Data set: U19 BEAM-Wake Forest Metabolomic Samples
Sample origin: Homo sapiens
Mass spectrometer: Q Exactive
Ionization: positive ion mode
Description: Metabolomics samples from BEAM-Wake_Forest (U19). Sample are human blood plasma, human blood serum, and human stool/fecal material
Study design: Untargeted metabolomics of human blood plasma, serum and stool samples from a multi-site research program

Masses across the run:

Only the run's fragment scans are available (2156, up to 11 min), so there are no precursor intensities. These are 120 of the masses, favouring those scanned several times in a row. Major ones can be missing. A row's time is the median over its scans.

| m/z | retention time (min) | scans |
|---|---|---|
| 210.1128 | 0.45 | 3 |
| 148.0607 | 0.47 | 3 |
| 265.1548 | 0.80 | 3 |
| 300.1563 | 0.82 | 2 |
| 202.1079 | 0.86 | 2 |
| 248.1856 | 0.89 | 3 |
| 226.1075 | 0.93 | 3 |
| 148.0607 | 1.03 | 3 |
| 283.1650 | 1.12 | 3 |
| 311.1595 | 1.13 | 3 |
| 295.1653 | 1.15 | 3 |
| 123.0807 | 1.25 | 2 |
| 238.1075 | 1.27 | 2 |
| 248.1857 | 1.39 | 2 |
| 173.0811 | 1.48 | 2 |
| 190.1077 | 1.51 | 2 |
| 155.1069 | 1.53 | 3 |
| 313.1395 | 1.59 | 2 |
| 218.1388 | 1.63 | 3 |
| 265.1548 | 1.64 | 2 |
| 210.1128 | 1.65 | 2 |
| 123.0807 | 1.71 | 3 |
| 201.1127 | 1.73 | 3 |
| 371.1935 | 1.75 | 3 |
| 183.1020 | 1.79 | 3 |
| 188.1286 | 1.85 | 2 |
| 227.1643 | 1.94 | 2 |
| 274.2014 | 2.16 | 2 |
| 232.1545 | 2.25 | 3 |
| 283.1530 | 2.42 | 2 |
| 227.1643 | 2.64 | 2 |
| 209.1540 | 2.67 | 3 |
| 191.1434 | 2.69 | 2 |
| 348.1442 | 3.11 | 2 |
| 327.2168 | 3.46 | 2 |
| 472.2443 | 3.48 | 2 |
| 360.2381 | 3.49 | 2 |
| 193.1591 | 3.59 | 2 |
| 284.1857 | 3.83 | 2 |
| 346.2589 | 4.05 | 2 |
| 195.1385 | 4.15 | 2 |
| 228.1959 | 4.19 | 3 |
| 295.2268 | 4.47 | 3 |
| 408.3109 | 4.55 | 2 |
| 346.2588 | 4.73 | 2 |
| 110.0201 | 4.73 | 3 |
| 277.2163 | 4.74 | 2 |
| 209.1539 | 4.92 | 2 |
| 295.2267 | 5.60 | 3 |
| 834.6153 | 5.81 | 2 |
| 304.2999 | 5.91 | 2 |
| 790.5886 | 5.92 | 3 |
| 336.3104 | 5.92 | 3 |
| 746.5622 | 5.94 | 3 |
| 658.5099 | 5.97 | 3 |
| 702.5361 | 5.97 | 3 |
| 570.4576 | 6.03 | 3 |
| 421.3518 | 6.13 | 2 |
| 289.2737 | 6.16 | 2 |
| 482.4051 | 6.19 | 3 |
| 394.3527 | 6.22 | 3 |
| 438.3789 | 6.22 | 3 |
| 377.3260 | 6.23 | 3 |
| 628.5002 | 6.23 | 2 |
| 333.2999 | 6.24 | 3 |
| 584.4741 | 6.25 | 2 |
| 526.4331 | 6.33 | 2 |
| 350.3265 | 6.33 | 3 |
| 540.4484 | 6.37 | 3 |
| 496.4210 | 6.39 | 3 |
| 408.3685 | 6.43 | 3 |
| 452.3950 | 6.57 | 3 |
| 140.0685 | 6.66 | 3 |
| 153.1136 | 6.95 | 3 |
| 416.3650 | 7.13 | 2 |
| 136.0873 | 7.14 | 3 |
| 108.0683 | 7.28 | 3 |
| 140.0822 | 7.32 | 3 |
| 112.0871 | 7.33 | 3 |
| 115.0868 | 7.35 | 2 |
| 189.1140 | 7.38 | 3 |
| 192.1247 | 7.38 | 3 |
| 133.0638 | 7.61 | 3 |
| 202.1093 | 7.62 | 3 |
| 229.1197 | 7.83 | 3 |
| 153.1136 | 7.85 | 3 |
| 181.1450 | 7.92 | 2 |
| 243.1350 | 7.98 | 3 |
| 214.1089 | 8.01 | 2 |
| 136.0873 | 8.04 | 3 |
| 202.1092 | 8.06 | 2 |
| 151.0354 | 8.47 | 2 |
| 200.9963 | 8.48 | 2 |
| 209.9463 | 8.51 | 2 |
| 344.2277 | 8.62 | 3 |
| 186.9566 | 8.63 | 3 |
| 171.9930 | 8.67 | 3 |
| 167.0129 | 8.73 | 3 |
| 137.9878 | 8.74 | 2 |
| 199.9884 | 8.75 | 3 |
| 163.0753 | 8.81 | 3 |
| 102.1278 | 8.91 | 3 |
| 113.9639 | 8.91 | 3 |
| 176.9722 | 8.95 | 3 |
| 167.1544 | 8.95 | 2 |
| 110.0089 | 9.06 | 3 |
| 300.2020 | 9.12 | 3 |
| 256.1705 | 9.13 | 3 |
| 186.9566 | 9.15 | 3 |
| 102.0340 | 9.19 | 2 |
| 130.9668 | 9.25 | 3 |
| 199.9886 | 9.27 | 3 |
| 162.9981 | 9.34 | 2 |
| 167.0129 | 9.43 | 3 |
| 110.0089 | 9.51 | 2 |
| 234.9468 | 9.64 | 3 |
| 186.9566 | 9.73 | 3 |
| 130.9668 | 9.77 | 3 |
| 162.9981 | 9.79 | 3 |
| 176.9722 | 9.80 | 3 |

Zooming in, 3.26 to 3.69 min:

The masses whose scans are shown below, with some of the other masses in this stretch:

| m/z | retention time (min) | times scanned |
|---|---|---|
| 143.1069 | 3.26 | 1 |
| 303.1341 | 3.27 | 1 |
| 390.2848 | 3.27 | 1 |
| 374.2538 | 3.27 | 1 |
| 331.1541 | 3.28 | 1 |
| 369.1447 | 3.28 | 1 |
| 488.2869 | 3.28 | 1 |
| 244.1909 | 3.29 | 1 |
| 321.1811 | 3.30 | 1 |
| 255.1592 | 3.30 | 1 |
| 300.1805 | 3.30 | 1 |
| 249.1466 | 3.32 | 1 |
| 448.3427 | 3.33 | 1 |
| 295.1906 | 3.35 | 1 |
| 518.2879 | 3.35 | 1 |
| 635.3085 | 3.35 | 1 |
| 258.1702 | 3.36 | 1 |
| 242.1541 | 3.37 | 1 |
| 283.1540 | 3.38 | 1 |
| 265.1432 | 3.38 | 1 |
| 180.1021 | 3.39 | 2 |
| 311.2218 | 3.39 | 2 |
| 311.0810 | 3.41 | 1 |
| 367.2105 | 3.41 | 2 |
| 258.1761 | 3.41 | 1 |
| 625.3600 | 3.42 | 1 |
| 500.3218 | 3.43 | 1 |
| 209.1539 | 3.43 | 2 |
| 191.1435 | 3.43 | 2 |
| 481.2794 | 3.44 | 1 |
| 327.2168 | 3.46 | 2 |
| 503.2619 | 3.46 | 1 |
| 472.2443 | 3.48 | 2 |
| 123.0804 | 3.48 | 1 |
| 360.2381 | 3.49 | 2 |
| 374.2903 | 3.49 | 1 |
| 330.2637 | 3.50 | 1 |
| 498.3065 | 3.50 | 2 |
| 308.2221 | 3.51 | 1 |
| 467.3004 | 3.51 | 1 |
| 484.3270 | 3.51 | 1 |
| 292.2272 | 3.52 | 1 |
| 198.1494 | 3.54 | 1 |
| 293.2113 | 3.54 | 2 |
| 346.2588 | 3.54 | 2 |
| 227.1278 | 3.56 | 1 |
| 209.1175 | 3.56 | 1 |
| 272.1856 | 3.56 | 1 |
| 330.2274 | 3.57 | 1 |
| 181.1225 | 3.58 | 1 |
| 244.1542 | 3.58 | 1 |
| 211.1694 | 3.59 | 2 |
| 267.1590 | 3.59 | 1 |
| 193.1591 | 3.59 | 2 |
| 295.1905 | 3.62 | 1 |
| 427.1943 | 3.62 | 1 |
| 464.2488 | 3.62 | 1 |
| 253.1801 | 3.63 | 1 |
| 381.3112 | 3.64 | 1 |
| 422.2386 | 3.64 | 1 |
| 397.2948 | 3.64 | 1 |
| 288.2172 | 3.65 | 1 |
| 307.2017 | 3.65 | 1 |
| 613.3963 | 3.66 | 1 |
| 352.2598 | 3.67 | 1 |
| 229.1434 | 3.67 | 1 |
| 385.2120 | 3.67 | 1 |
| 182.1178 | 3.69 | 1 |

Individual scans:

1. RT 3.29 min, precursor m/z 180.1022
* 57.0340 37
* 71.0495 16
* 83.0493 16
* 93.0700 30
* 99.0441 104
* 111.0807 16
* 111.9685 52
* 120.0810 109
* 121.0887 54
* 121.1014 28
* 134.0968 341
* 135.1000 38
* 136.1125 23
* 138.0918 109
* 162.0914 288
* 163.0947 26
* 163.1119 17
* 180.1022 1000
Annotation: Ion formula C10H14NO2+; adduct and structure open. Confidence 1.00.
Fragment ions: m/z 180.1022 precursor; m/z 162.0914 C10H12NO+ (H2O lost); m/z 138.0918 C8H12NO+ (C2H2O lost); m/z 136.1125 C9H14N+ (CO2 lost); m/z 134.0968 C9H12N+ (CH2O2 lost); m/z 121.1014 C9H13+ (CHNO2 lost); m/z 121.0887 C8H11N+•; m/z 120.0810 C8H10N+ (C2H4O2 lost); m/z 111.0807 C7H11O+ (C3H3NO lost); m/z 99.0441 C5H7O2+ (C5H7N lost); m/z 93.0700 C7H9+ (C3H5NO2 lost); m/z 83.0493 C5H7O+ (C5H7NO lost); m/z 71.0495 C4H7O+; m/z 57.0340 C3H5O+

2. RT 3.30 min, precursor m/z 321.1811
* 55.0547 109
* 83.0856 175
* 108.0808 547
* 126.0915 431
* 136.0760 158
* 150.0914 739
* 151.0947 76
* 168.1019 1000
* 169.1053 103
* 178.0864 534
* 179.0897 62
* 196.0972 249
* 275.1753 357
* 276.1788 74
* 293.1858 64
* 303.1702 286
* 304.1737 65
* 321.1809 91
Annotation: Ion formula C17H25N2O4+; adduct and structure open. Confidence 1.00.
Fragment ions: m/z 321.1809 precursor; m/z 303.1702 C17H23N2O3+ (H2O lost); m/z 293.1858 C16H25N2O3+ (CO lost); m/z 275.1753 C16H23N2O2+ (CH2O2 lost); m/z 196.0972 C10H14NO3+; m/z 178.0864 C10H12NO2+; m/z 168.1019 C9H14NO2+; m/z 150.0914 C9H12NO+; m/z 136.0760 C8H10NO+; m/z 126.0915 C7H12NO+; m/z 108.0808 C7H10N+; m/z 83.0856 C6H11+; m/z 55.0547 C4H7+

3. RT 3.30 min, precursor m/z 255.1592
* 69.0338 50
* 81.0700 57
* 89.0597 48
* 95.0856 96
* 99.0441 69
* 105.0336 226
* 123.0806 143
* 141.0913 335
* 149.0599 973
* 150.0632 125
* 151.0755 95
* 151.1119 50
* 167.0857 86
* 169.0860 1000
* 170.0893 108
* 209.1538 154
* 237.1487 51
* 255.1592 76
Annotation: Ion formula C14H23O4+; adduct and structure open. Confidence 0.99.
Fragment ions: m/z 255.1592 precursor; m/z 237.1487 C14H21O3+ (H2O lost); m/z 209.1538 C13H21O2+ (CH2O2 lost); m/z 169.0860 C9H13O3+ (C5H10O lost); m/z 167.0857 C13H11+; m/z 151.1119 C10H15O+; m/z 151.0755 C9H11O2+; m/z 141.0913 C8H13O2+; m/z 123.0806 C8H11O+; m/z 105.0336 C7H5O+; m/z 99.0441 C5H7O2+; m/z 95.0856 C7H11+; m/z 81.0700 C6H9+; m/z 69.0338 C4H5O+

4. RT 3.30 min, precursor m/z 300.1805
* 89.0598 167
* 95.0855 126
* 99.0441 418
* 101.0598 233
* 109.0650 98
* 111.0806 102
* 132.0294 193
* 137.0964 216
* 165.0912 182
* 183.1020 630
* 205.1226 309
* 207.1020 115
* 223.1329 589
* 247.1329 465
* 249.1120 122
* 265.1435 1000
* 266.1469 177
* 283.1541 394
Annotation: Ion formula C15H26NO5+; adduct and structure open. Confidence 1.00.
Fragment ions: m/z 283.1541 C15H23O5+ (NH3 lost); m/z 265.1435 C15H21O4+ (H2O + NH3 lost); m/z 247.1329 C15H19O3+ (2 H2O + NH3 lost); m/z 223.1329 C13H19O3+ (C2H7NO2 lost); m/z 207.1020 C12H15O3+; m/z 205.1226 C13H17O2+; m/z 183.1020 C10H15O3+; m/z 165.0912 C10H13O2+; m/z 137.0964 C9H13O+; m/z 111.0806 C7H11O+; m/z 109.0650 C7H9O+; m/z 101.0598 C5H9O2+; m/z 99.0441 C5H7O2+; m/z 95.0855 C7H11+; m/z 89.0598 C4H9O2+

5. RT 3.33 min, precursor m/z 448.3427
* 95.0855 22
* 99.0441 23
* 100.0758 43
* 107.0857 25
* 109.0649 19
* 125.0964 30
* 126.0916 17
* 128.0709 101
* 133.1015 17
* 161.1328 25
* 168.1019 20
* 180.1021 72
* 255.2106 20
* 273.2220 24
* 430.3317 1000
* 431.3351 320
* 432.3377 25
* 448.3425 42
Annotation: Ion formula C27H46NO4+; adduct and structure open. Confidence 1.00. Class: Steroids and steroid derivatives.
Fragment ions: m/z 448.3425 precursor; m/z 430.3317 C27H44NO3+ (H2O lost); m/z 180.1021 C10H14NO2+; m/z 128.0709 C6H10NO2+; m/z 100.0758 C5H10NO+

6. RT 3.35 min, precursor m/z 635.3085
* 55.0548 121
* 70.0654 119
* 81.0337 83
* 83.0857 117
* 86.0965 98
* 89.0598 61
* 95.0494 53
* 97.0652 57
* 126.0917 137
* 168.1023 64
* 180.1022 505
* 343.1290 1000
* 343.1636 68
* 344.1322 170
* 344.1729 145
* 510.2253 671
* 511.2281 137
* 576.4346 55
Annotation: Ion C34H43N4O8+, likely [M+H]+ of C34H42N4O8; structure open. Confidence 0.94. Class: Tetrapyrroles and derivatives.
Fragment ions: m/z 344.1729 C19H24N2O4+•; m/z 343.1290 C18H19N2O5+; m/z 180.1022 C10H14NO2+; m/z 168.1023 C9H14NO2+; m/z 126.0917 C7H12NO+; m/z 97.0652 C6H9O+; m/z 95.0494 C6H7O+; m/z 86.0965 C5H12N+; m/z 83.0857 C6H11+; m/z 81.0337 C5H5O+; m/z 70.0654 C4H8N+; m/z 55.0548 C4H7+

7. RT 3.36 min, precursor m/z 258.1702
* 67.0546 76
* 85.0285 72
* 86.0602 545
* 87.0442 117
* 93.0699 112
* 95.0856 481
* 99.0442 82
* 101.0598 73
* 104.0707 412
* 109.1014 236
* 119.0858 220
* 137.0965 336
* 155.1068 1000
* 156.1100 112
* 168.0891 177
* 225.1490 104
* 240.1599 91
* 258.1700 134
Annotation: Ion C13H24NO4+, likely [M+H]+ of C13H23NO4; structure open. Confidence 0.87.
Fragment ions: m/z 258.1700 precursor; m/z 240.1599 C13H22NO3+ (H2O lost); m/z 155.1068 C9H15O2+; m/z 137.0965 C9H13O+; m/z 119.0858 C9H11+; m/z 109.1014 C8H13+; m/z 104.0707 C4H10NO2+; m/z 101.0598 C5H9O2+; m/z 99.0442 C5H7O2+; m/z 95.0856 C7H11+; m/z 93.0699 C7H9+; m/z 87.0442 C4H7O2+; m/z 86.0602 C4H8NO+; m/z 85.0285 C4H5O2+; m/z 67.0546 C5H7+

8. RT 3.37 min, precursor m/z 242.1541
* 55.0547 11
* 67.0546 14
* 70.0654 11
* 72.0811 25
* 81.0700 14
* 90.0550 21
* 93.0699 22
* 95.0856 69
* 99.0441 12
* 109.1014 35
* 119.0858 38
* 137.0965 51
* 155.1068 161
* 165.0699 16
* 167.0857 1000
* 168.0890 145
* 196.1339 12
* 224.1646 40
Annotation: Ion formula C16H20NO+; adduct and structure open. Confidence 0.97. Class: Benzene and substituted derivatives.
Fragment ions: m/z 167.0857 C13H11+ (C3H9NO lost); m/z 137.0965 C9H13O+; m/z 95.0856 C7H11+

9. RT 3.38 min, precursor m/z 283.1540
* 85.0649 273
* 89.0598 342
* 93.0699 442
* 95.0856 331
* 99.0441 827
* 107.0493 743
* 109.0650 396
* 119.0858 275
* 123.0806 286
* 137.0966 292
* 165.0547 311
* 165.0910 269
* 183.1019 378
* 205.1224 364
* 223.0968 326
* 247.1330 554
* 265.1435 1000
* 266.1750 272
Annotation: Ion formula C15H23O5+; adduct and structure open. Confidence 1.00.
Fragment ions: m/z 265.1435 C15H21O4+ (H2O lost); m/z 247.1330 C15H19O3+ (2 H2O lost); m/z 223.0968 C12H15O4+ (C3H8O lost); m/z 205.1224 C13H17O2+ (C2H6O3 lost); m/z 183.1019 C10H15O3+; m/z 165.0910 C10H13O2+; m/z 165.0547 C9H9O3+; m/z 137.0966 C9H13O+; m/z 123.0806 C8H11O+; m/z 119.0858 C9H11+; m/z 109.0650 C7H9O+; m/z 107.0493 C7H7O+; m/z 99.0441 C5H7O2+; m/z 95.0856 C7H11+; m/z 93.0699 C7H9+; m/z 89.0598 C4H9O2+; m/z 85.0649 C5H9O+

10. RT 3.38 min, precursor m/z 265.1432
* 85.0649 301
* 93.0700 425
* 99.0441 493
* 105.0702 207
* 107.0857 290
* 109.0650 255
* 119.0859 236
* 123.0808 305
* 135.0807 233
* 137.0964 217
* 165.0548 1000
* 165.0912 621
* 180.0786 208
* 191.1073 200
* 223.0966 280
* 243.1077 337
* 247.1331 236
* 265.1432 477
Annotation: Ion formula C15H21O4+; adduct and structure open. Confidence 0.99.
Fragment ions: m/z 265.1432 precursor; m/z 247.1331 C15H19O3+ (H2O lost); m/z 223.0966 C12H15O4+ (C3H6 lost); m/z 191.1073 C12H15O2+ (C3H6O2 lost); m/z 180.0786 C10H12O3+•; m/z 165.0912 C10H13O2+; m/z 165.0548 C9H9O3+; m/z 137.0964 C9H13O+; m/z 135.0807 C9H11O+; m/z 123.0808 C8H11O+; m/z 119.0859 C9H11+; m/z 109.0650 C7H9O+; m/z 107.0857 C8H11+; m/z 105.0702 C8H9+; m/z 99.0441 C5H7O2+; m/z 93.0700 C7H9+; m/z 85.0649 C5H9O+

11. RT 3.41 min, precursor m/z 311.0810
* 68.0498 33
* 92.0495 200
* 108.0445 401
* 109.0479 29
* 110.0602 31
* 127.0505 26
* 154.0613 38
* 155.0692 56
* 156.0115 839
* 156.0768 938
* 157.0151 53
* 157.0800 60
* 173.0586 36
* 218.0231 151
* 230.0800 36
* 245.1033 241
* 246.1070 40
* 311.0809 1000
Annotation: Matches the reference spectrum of Sulfadimethoxine. Formula C12H14N4O4S, ion [M+H]+, structure COc1cc(NS(=O)(=O)c2ccc(N)cc2)nc(OC)n1. Ambiguous: Sulfadoxine (COc1ncnc(NS(=O)(=O)c2ccc(N)cc2)c1OC) fits too. Belongs to Benzenoids / Benzene and substituted derivatives.
Fragment ions: m/z 311.0809 precursor; m/z 245.1033 C12H13N4O2+ (H2O2S lost); m/z 218.0231 C6H8N3O4S+ (C6H7N lost); m/z 156.0768 C6H10N3O2+; m/z 156.0115 C6H6NO2S+; m/z 154.0613 C6H8N3O2+; m/z 127.0505 C5H7N2O2+; m/z 110.0602 C6H8NO+; m/z 108.0445 C6H6NO+; m/z 92.0495 C6H6N+

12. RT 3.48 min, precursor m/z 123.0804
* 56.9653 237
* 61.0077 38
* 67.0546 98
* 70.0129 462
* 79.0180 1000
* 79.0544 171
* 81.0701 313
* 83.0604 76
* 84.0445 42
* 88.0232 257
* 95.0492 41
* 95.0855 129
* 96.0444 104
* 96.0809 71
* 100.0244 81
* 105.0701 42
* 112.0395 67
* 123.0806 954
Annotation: Ion formula C8H11O+; adduct and structure open. Possibly formed in the source. Confidence 1.00.
Fragment ions: m/z 123.0806 precursor; m/z 105.0701 C8H9+ (H2O lost); m/z 95.0855 C7H11+ (CO lost); m/z 95.0492 C6H7O+ (C2H4 lost); m/z 81.0701 C6H9+ (C2H2O lost); m/z 79.0544 C6H7+ (C2H4O lost); m/z 79.0180 C5H3O+ (C3H8 lost); m/z 67.0546 C5H7+ (C3H4O lost)

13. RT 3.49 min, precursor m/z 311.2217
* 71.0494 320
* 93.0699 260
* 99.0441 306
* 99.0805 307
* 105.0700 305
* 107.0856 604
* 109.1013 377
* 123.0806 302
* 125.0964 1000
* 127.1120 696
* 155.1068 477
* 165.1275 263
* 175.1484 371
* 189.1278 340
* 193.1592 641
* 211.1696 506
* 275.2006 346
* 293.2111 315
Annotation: Ion formula C18H31O4+; adduct and structure open. Confidence 1.00.
Fragment ions: m/z 293.2111 C18H29O3+ (H2O lost); m/z 275.2006 C18H27O2+ (2 H2O lost); m/z 211.1696 C13H23O2+; m/z 193.1592 C13H21O+; m/z 175.1484 C13H19+; m/z 165.1275 C11H17O+; m/z 155.1068 C9H15O2+; m/z 127.1120 C8H15O+; m/z 125.0964 C8H13O+; m/z 123.0806 C8H11O+; m/z 109.1013 C8H13+; m/z 107.0856 C8H11+; m/z 105.0700 C8H9+; m/z 99.0805 C6H11O+; m/z 99.0441 C5H7O2+; m/z 93.0699 C7H9+; m/z 71.0494 C4H7O+

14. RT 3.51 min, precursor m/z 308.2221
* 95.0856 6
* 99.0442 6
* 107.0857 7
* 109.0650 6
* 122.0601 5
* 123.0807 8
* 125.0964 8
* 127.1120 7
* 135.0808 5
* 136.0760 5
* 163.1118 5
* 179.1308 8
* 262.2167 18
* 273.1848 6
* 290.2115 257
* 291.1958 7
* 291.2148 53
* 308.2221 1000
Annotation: Ion C18H30NO3+, likely [M+H]+ of C18H29NO3; structure open. Confidence 0.98.
Structure candidates for C18H29NO3 [M+H]+, most likely first: 1-hydroxy-12-(5-hydroxy-6-methylpyridin-2-yl)dodecan-6-one, Cc1nc(CCCCCCC(=O)CCCCCO)ccc1O 0.06; 12-(4-hydroxyanilino)dodecanoic acid, O=C(O)CCCCCCCCCCCNc1ccc(O)cc1 0.04; O=C(O)CC1(CN2CC3(CCCCC3)CC2=O)CCCCC1 0.03; none of these 0.87
Fragment ions: m/z 308.2221 precursor; m/z 290.2115 C18H28NO2+ (H2O lost); m/z 262.2167 C17H28NO+ (CH2O2 lost)

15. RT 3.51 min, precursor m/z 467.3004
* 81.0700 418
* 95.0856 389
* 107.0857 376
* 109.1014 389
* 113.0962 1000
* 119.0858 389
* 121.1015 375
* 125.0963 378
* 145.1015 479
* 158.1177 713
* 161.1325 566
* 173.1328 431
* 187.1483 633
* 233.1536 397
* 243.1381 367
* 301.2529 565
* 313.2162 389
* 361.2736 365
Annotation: Ion formula C26H43O7+; adduct and structure open. Confidence 0.92.
Fragment ions: m/z 361.2736 C23H37O3+; m/z 301.2529 C21H33O+; m/z 243.1381 C16H19O2+; m/z 233.1536 C15H21O2+; m/z 187.1483 C14H19+; m/z 173.1328 C13H17+; m/z 161.1325 C12H17+; m/z 145.1015 C11H13+; m/z 125.0963 C8H13O+; m/z 121.1015 C9H13+; m/z 119.0858 C9H11+; m/z 113.0962 C7H13O+; m/z 109.1014 C8H13+; m/z 107.0857 C8H11+; m/z 95.0856 C7H11+; m/z 81.0700 C6H9+

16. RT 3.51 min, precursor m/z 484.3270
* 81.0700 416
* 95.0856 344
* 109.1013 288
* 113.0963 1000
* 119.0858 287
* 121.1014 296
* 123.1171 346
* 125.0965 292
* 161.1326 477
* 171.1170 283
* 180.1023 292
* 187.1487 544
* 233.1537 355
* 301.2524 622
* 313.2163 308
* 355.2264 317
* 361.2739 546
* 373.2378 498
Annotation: Ion formula probably C26H46NO7+. Confidence 0.77.
Fragment ions: m/z 373.2378 C23H33O4+; m/z 361.2739 C23H37O3+; m/z 355.2264 C23H31O3+; m/z 301.2524 C21H33O+; m/z 233.1537 C15H21O2+; m/z 187.1487 C14H19+; m/z 180.1023 C10H14NO2+; m/z 171.1170 C13H15+; m/z 161.1326 C12H17+; m/z 125.0965 C8H13O+; m/z 123.1171 C9H15+; m/z 121.1014 C9H13+; m/z 119.0858 C9H11+; m/z 113.0963 C7H13O+; m/z 109.1013 C8H13+; m/z 95.0856 C7H11+; m/z 81.0700 C6H9+

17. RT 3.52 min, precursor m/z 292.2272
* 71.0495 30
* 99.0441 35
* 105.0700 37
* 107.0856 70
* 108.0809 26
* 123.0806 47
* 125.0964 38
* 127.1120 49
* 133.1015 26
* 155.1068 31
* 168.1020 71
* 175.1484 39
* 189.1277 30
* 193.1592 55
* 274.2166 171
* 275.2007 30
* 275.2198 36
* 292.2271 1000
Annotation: Ion C18H30NO2+, likely [M+H]+ of C18H29NO2; structure open. Confidence 0.85.
Fragment ions: m/z 292.2271 precursor; m/z 275.2007 C18H27O2+ (NH3 lost); m/z 274.2166 C18H28NO+ (H2O lost); m/z 193.1592 C13H21O+ (C5H9NO lost); m/z 189.1277 C13H17O+; m/z 175.1484 C13H19+; m/z 168.1020 C9H14NO2+; m/z 155.1068 C9H15O2+; m/z 133.1015 C10H13+; m/z 127.1120 C8H15O+; m/z 125.0964 C8H13O+; m/z 123.0806 C8H11O+; m/z 108.0809 C7H10N+; m/z 107.0856 C8H11+; m/z 105.0700 C8H9+; m/z 99.0441 C5H7O2+; m/z 71.0495 C4H7O+

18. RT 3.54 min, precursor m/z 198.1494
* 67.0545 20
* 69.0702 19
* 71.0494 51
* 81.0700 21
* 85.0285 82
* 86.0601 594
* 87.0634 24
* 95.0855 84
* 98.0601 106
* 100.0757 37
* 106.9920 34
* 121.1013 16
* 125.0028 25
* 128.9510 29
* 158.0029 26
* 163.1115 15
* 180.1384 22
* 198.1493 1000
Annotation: Ion formula C11H20NO2+; adduct and structure open. Confidence 0.99.
Fragment ions: m/z 198.1493 precursor; m/z 100.0757 C5H10NO+ (C6H10O lost); m/z 98.0601 C5H8NO+; m/z 95.0855 C7H11+; m/z 86.0601 C4H8NO+; m/z 85.0285 C4H5O2+; m/z 71.0494 C4H7O+

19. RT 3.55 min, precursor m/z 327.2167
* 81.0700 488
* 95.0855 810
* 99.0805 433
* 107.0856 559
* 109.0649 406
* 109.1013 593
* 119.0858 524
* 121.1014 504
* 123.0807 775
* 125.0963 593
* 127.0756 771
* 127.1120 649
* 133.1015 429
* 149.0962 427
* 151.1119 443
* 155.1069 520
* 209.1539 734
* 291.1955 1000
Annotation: Ion formula probably C18H31O5+. Confidence 0.86.
Structure candidates for C18H30O5 [M+H]+, most likely first: Antibiotic A 121, C=CC(C)(C)C1(C)OC=CC1(C)CC(=O)C(O)C(OC)C(C)O 0.13; COC1CC2CC(OC(=O)CCCCC(C)=O)C1(C)OC2(C)C 0.04; none of these 0.83
Fragment ions: m/z 291.1955 C18H27O3+ (2 H2O lost); m/z 209.1539 C13H21O2+; m/z 155.1069 C9H15O2+; m/z 151.1119 C10H15O+; m/z 149.0962 C10H13O+; m/z 133.1015 C10H13+; m/z 127.1120 C8H15O+; m/z 127.0756 C7H11O2+; m/z 125.0963 C8H13O+; m/z 123.0807 C8H11O+; m/z 121.1014 C9H13+; m/z 119.0858 C9H11+; m/z 109.1013 C8H13+; m/z 109.0649 C7H9O+; m/z 107.0856 C8H11+; m/z 99.0805 C6H11O+; m/z 95.0855 C7H11+; m/z 81.0700 C6H9+

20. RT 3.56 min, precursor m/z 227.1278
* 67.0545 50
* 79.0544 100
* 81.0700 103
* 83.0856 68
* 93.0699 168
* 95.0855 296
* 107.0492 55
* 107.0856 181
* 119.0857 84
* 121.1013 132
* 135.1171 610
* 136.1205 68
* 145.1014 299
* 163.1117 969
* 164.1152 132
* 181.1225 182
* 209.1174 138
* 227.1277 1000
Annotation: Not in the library, but it fragments like Dodecanedioic acid (O=C(O)CCCCCCCCCCC(=O)O) offset by -4.0313 = -H4. (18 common, 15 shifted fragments) Formula C12H18O4, [M+H]+. Treat the relationship as a lead only.
Fragment ions: m/z 227.1277 precursor; m/z 209.1174 C12H17O3+ (H2O lost); m/z 181.1225 C11H17O2+ (CH2O2 lost); m/z 163.1117 C11H15O+ (CH2O2 + H2O lost); m/z 145.1014 C11H13+; m/z 135.1171 C10H15+ (C2H4O4 lost); m/z 121.1013 C9H13+; m/z 119.0857 C9H11+; m/z 107.0856 C8H11+; m/z 107.0492 C7H7O+; m/z 95.0855 C7H11+; m/z 93.0699 C7H9+; m/z 83.0856 C6H11+; m/z 81.0700 C6H9+; m/z 79.0544 C6H7+; m/z 67.0545 C5H7+

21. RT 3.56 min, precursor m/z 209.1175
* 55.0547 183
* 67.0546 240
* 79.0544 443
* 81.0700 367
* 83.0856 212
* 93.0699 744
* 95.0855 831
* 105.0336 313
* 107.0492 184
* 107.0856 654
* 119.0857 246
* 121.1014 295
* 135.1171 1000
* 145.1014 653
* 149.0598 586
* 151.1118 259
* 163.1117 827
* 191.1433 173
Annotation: Comes out with scan 20, and together they fit one molecule, C12H18O4, as [M+H]+ there and [M+H-H2O]+ here. That would make the ion C12H17O3+.
Fragment ions: m/z 163.1117 C11H15O+ (CH2O2 lost); m/z 151.1118 C10H15O+ (C2H2O2 lost); m/z 149.0598 C9H9O2+ (C3H8O lost); m/z 145.1014 C11H13+ (CH2O2 + H2O lost); m/z 135.1171 C10H15+ (C2H2O3 lost); m/z 121.1014 C9H13+ (C3H4O3 lost); m/z 119.0857 C9H11+ (C3H6O3 lost); m/z 107.0856 C8H11+; m/z 107.0492 C7H7O+; m/z 105.0336 C7H5O+; m/z 95.0855 C7H11+; m/z 93.0699 C7H9+; m/z 83.0856 C6H11+; m/z 81.0700 C6H9+; m/z 79.0544 C6H7+; m/z 67.0546 C5H7+; m/z 55.0547 C4H7+

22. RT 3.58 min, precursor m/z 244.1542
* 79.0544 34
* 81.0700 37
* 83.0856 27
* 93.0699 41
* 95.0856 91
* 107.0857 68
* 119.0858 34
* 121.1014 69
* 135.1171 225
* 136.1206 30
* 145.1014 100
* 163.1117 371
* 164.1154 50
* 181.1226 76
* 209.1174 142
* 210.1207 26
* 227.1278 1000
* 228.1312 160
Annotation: Comes out with scan 20, and together they fit one molecule, C12H18O4, as [M+H]+ there and [M+NH4]+ here. That would make the ion C12H22NO4+.
Fragment ions: m/z 227.1278 C12H19O4+ (NH3 lost); m/z 209.1174 C12H17O3+ (H2O + NH3 lost); m/z 181.1226 C11H17O2+ (CH5NO2 lost); m/z 163.1117 C11H15O+; m/z 145.1014 C11H13+; m/z 135.1171 C10H15+; m/z 121.1014 C9H13+; m/z 107.0857 C8H11+; m/z 95.0856 C7H11+; m/z 93.0699 C7H9+

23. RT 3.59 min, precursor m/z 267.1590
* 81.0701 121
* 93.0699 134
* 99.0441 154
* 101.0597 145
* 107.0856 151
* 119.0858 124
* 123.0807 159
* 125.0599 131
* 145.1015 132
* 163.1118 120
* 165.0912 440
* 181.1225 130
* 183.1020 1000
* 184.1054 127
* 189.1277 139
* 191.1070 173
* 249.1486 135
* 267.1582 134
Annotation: Ion formula C15H23O4+; adduct and structure open. Confidence 1.00.
Fragment ions: m/z 267.1582 precursor; m/z 249.1486 C15H21O3+ (H2O lost); m/z 191.1070 C12H15O2+ (C3H8O2 lost); m/z 189.1277 C13H17O+ (C2H6O3 lost); m/z 183.1020 C10H15O3+ (C5H8O lost); m/z 181.1225 C11H17O2+ (C4H6O2 lost); m/z 165.0912 C10H13O2+; m/z 163.1118 C11H15O+; m/z 145.1015 C11H13+; m/z 125.0599 C7H9O2+; m/z 123.0807 C8H11O+; m/z 119.0858 C9H11+; m/z 107.0856 C8H11+; m/z 101.0597 C5H9O2+; m/z 99.0441 C5H7O2+; m/z 93.0699 C7H9+; m/z 81.0701 C6H9+

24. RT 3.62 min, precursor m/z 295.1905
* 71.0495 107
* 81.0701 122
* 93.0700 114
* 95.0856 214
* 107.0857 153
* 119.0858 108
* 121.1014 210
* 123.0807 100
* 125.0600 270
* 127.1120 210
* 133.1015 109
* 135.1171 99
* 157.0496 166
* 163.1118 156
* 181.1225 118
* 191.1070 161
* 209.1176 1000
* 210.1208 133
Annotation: Ion formula C17H27O4+; adduct and structure open. Confidence 1.00.
Fragment ions: m/z 209.1176 C12H17O3+ (C5H10O lost); m/z 191.1070 C12H15O2+; m/z 181.1225 C11H17O2+; m/z 163.1118 C11H15O+; m/z 157.0496 C7H9O4+; m/z 135.1171 C10H15+; m/z 133.1015 C10H13+; m/z 127.1120 C8H15O+; m/z 125.0600 C7H9O2+; m/z 123.0807 C8H11O+; m/z 121.1014 C9H13+; m/z 119.0858 C9H11+; m/z 107.0857 C8H11+; m/z 95.0856 C7H11+; m/z 93.0700 C7H9+; m/z 81.0701 C6H9+; m/z 71.0495 C4H7O+

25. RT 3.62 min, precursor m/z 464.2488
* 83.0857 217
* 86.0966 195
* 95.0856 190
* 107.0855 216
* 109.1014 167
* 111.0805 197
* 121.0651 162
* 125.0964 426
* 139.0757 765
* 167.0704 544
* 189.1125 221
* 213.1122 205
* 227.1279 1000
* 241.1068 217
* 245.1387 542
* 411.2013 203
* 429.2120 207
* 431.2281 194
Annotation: Ion formula probably C21H38NO10+.
Fragment ions: m/z 429.2120 C21H33O9+ (H2O + NH3 lost); m/z 411.2013 C21H31O8+ (2 H2O + NH3 lost); m/z 245.1387 C12H21O5+; m/z 241.1068 C12H17O5+; m/z 227.1279 C12H19O4+; m/z 213.1122 C11H17O4+; m/z 189.1125 C9H17O4+; m/z 167.0704 C9H11O3+; m/z 139.0757 C8H11O2+; m/z 125.0964 C8H13O+; m/z 121.0651 C8H9O+; m/z 111.0805 C7H11O+; m/z 109.1014 C8H13+; m/z 107.0855 C8H11+; m/z 95.0856 C7H11+; m/z 83.0857 C6H11+

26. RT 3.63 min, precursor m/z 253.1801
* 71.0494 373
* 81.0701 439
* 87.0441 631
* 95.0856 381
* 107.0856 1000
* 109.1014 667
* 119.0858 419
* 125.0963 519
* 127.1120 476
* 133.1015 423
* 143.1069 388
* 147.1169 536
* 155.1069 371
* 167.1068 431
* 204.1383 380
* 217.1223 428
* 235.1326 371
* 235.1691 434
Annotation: Ion formula C15H25O3+; adduct and structure open. Confidence 1.00.
Fragment ions: m/z 235.1691 C15H23O2+ (H2O lost); m/z 167.1068 C10H15O2+ (C5H10O lost); m/z 155.1069 C9H15O2+ (C6H10O lost); m/z 147.1169 C11H15+; m/z 143.1069 C8H15O2+; m/z 133.1015 C10H13+; m/z 127.1120 C8H15O+; m/z 125.0963 C8H13O+; m/z 119.0858 C9H11+; m/z 109.1014 C8H13+; m/z 107.0856 C8H11+; m/z 95.0856 C7H11+; m/z 87.0441 C4H7O2+; m/z 81.0701 C6H9+; m/z 71.0494 C4H7O+

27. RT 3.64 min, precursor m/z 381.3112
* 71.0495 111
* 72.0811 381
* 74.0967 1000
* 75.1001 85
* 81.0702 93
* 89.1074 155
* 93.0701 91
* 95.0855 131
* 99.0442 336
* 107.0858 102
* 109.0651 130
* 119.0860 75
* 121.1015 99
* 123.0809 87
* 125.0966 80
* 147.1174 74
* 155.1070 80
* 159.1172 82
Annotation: Ion formula C22H41N2O3+; adduct and structure open. Confidence 0.98.
Fragment ions: m/z 159.1172 C12H15+; m/z 155.1070 C9H15O2+; m/z 147.1174 C11H15+; m/z 125.0966 C8H13O+; m/z 123.0809 C8H11O+; m/z 121.1015 C9H13+; m/z 119.0860 C9H11+; m/z 109.0651 C7H9O+; m/z 107.0858 C8H11+; m/z 99.0442 C5H7O2+; m/z 95.0855 C7H11+; m/z 93.0701 C7H9+; m/z 89.1074 C4H13N2+; m/z 81.0702 C6H9+; m/z 74.0967 C4H12N+; m/z 72.0811 C4H10N+; m/z 71.0495 C4H7O+

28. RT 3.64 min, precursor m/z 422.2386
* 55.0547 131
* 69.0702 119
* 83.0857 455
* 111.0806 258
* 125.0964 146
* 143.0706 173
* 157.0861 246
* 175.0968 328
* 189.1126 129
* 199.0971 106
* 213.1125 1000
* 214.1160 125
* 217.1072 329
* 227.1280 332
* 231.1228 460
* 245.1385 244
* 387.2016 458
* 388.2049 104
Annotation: Ion formula probably C19H36NO9+.
Fragment ions: m/z 387.2016 C19H31O8+ (H2O + NH3 lost); m/z 245.1385 C12H21O5+; m/z 231.1228 C11H19O5+; m/z 227.1280 C12H19O4+; m/z 217.1072 C10H17O5+; m/z 213.1125 C11H17O4+; m/z 199.0971 C10H15O4+; m/z 189.1126 C9H17O4+; m/z 175.0968 C8H15O4+; m/z 157.0861 C8H13O3+; m/z 143.0706 C7H11O3+; m/z 125.0964 C8H13O+; m/z 111.0806 C7H11O+; m/z 83.0857 C6H11+; m/z 69.0702 C5H9+; m/z 55.0547 C4H7+

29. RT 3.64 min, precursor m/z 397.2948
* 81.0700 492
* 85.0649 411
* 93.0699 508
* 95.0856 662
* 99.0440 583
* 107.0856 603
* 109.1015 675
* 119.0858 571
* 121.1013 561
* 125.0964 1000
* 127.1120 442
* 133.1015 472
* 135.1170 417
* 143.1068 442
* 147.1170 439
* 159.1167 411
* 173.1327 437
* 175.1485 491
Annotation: Ion C23H41O5+, likely [M+H]+ of C23H40O5; structure open. This scan alone may not settle the call. Confidence 0.81.
Fragment ions: m/z 175.1485 C13H19+; m/z 173.1327 C13H17+; m/z 159.1167 C12H15+; m/z 147.1170 C11H15+; m/z 143.1068 C8H15O2+; m/z 135.1170 C10H15+; m/z 133.1015 C10H13+; m/z 127.1120 C8H15O+; m/z 125.0964 C8H13O+; m/z 121.1013 C9H13+; m/z 119.0858 C9H11+; m/z 109.1015 C8H13+; m/z 107.0856 C8H11+; m/z 99.0440 C5H7O2+; m/z 95.0856 C7H11+; m/z 93.0699 C7H9+; m/z 85.0649 C5H9O+; m/z 81.0700 C6H9+

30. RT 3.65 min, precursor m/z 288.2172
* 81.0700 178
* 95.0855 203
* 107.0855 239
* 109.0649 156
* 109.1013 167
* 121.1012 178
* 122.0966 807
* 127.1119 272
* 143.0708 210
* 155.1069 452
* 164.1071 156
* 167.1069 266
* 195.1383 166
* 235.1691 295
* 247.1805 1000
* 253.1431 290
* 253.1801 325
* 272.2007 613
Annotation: Ion formula C15H30NO4+; adduct and structure open. Confidence 0.94.
Fragment ions: m/z 253.1801 C15H25O3+ (H2O + NH3 lost); m/z 235.1691 C15H23O2+ (2 H2O + NH3 lost); m/z 195.1383 C12H19O2+; m/z 155.1069 C9H15O2+; m/z 143.0708 C7H11O3+; m/z 127.1119 C8H15O+; m/z 121.1012 C9H13+; m/z 109.1013 C8H13+; m/z 109.0649 C7H9O+; m/z 107.0855 C8H11+; m/z 95.0855 C7H11+; m/z 81.0700 C6H9+

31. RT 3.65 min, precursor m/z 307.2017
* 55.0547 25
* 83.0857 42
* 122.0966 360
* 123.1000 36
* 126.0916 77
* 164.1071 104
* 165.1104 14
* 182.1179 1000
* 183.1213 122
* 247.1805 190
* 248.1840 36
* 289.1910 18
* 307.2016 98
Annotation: Ion formula probably C17H27N2O3+. Confidence 0.51.
Fragment ions: m/z 307.2016 precursor; m/z 247.1805 C15H23N2O+ (C2H4O2 lost); m/z 182.1179 C10H16NO2+; m/z 164.1071 C10H14NO+; m/z 126.0916 C7H12NO+; m/z 122.0966 C8H12N+; m/z 83.0857 C6H11+

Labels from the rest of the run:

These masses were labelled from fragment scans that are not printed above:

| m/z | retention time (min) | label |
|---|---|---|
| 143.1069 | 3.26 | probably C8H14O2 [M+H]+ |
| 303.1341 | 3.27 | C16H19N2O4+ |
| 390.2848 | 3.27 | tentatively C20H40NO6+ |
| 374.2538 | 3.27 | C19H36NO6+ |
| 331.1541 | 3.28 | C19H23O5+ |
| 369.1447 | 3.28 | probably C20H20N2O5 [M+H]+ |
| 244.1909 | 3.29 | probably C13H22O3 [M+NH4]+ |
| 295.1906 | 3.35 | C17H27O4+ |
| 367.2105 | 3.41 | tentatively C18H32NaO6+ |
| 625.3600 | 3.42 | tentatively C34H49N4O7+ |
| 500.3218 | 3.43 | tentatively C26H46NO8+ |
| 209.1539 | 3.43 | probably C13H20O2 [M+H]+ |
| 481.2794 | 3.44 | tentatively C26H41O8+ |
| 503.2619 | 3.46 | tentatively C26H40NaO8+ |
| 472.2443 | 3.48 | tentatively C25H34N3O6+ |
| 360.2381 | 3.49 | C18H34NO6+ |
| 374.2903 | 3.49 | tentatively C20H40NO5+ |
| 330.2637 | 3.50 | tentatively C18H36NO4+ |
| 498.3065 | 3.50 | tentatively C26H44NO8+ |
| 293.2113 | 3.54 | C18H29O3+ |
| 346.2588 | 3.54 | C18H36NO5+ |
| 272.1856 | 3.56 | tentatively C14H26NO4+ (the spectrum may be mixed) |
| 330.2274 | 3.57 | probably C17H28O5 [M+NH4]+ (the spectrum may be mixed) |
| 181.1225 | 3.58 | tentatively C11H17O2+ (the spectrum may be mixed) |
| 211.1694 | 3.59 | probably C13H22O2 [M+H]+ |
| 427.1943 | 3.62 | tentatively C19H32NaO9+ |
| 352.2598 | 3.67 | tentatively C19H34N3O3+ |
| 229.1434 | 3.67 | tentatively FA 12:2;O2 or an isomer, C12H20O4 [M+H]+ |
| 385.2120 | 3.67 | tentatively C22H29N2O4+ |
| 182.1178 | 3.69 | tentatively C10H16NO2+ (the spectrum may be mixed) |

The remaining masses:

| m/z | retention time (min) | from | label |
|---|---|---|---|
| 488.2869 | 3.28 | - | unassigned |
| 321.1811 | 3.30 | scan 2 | C17H25N2O4+ |
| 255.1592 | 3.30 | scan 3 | C14H23O4+ |
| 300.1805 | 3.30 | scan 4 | C15H26NO5+ |
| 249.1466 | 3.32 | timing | probably [M+Na]+ of the molecule that gives 244.1909 (C13H22O3) |
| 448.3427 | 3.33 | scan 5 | C27H46NO4+ |
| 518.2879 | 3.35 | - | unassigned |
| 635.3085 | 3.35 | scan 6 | probably C34H42N4O8 [M+H]+ |
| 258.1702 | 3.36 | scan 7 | probably C13H23NO4 [M+H]+ |
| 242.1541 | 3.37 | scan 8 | C16H20NO+ |
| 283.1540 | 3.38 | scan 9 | C15H23O5+ |
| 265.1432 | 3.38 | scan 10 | C15H21O4+ |
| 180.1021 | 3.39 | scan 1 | C10H14NO2+ |
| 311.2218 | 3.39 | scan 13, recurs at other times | C18H31O4+ (perhaps background, or a peak's tail) |
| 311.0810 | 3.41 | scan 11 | putatively Sulfadimethoxine or an isomer, C12H14N4O4S [M+H]+, often an added standard |
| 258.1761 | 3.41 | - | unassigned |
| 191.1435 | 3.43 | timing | probably [M+H-H2O]+ of the molecule that gives 209.1539 (C13H20O2) |
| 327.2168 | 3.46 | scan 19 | tentatively C18H31O5+ |
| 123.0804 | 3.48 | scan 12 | C8H11O+ |
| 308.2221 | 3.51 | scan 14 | probably C18H29NO3 [M+H]+ |
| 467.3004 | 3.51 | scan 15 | C26H43O7+ |
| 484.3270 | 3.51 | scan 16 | tentatively C26H46NO7+ |
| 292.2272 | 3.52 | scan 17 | probably C18H29NO2 [M+H]+ |
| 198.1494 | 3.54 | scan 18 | C11H20NO2+ |
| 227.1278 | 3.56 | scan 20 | probably C12H18O4 [M+H]+ |
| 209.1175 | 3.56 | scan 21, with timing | probably [M+H-H2O]+ of the molecule that gives 227.1278 (C12H18O4) |
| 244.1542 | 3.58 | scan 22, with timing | probably [M+NH4]+ of the molecule that gives 227.1278 (C12H18O4) |
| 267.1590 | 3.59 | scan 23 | C15H23O4+ |
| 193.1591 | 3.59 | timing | probably [M+H-H2O]+ of the molecule that gives 211.1694 (C13H22O2) |
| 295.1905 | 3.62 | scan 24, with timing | probably [M+H-H2O]+ of the molecule that gives 330.2274 (C17H28O5) |
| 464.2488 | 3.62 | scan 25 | tentatively C21H38NO10+ |
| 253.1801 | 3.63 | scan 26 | C15H25O3+ |
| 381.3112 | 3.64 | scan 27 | C22H41N2O3+ |
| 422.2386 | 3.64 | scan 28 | tentatively C19H36NO9+ |
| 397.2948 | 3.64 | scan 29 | probably C23H40O5 [M+H]+ |
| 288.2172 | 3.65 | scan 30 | C15H30NO4+ |
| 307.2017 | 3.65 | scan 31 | tentatively C17H27N2O3+ |
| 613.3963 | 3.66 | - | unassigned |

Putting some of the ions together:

- At 3.29 min, 2 masses probably come from one molecule, C13H22O3: 244.1909 [M+NH4]+ and 249.1466 [M+Na]+.
- At 3.43 min, 2 masses probably come from one molecule, C13H20O2: 209.1539 [M+H]+ and 191.1435 [M+H-H2O]+.
- At 3.56 min, 3 masses probably come from one molecule, C12H18O4: 227.1278 [M+H]+, 244.1542 [M+NH4]+ and 209.1175 [M+H-H2O]+.
- At 3.57 min, 2 masses probably come from one molecule, C17H28O5: 330.2274 [M+NH4]+ and 295.1905 [M+H-H2O]+.
- At 3.59 min, 2 masses probably come from one molecule, C13H22O2: 211.1694 [M+H]+ and 193.1591 [M+H-H2O]+.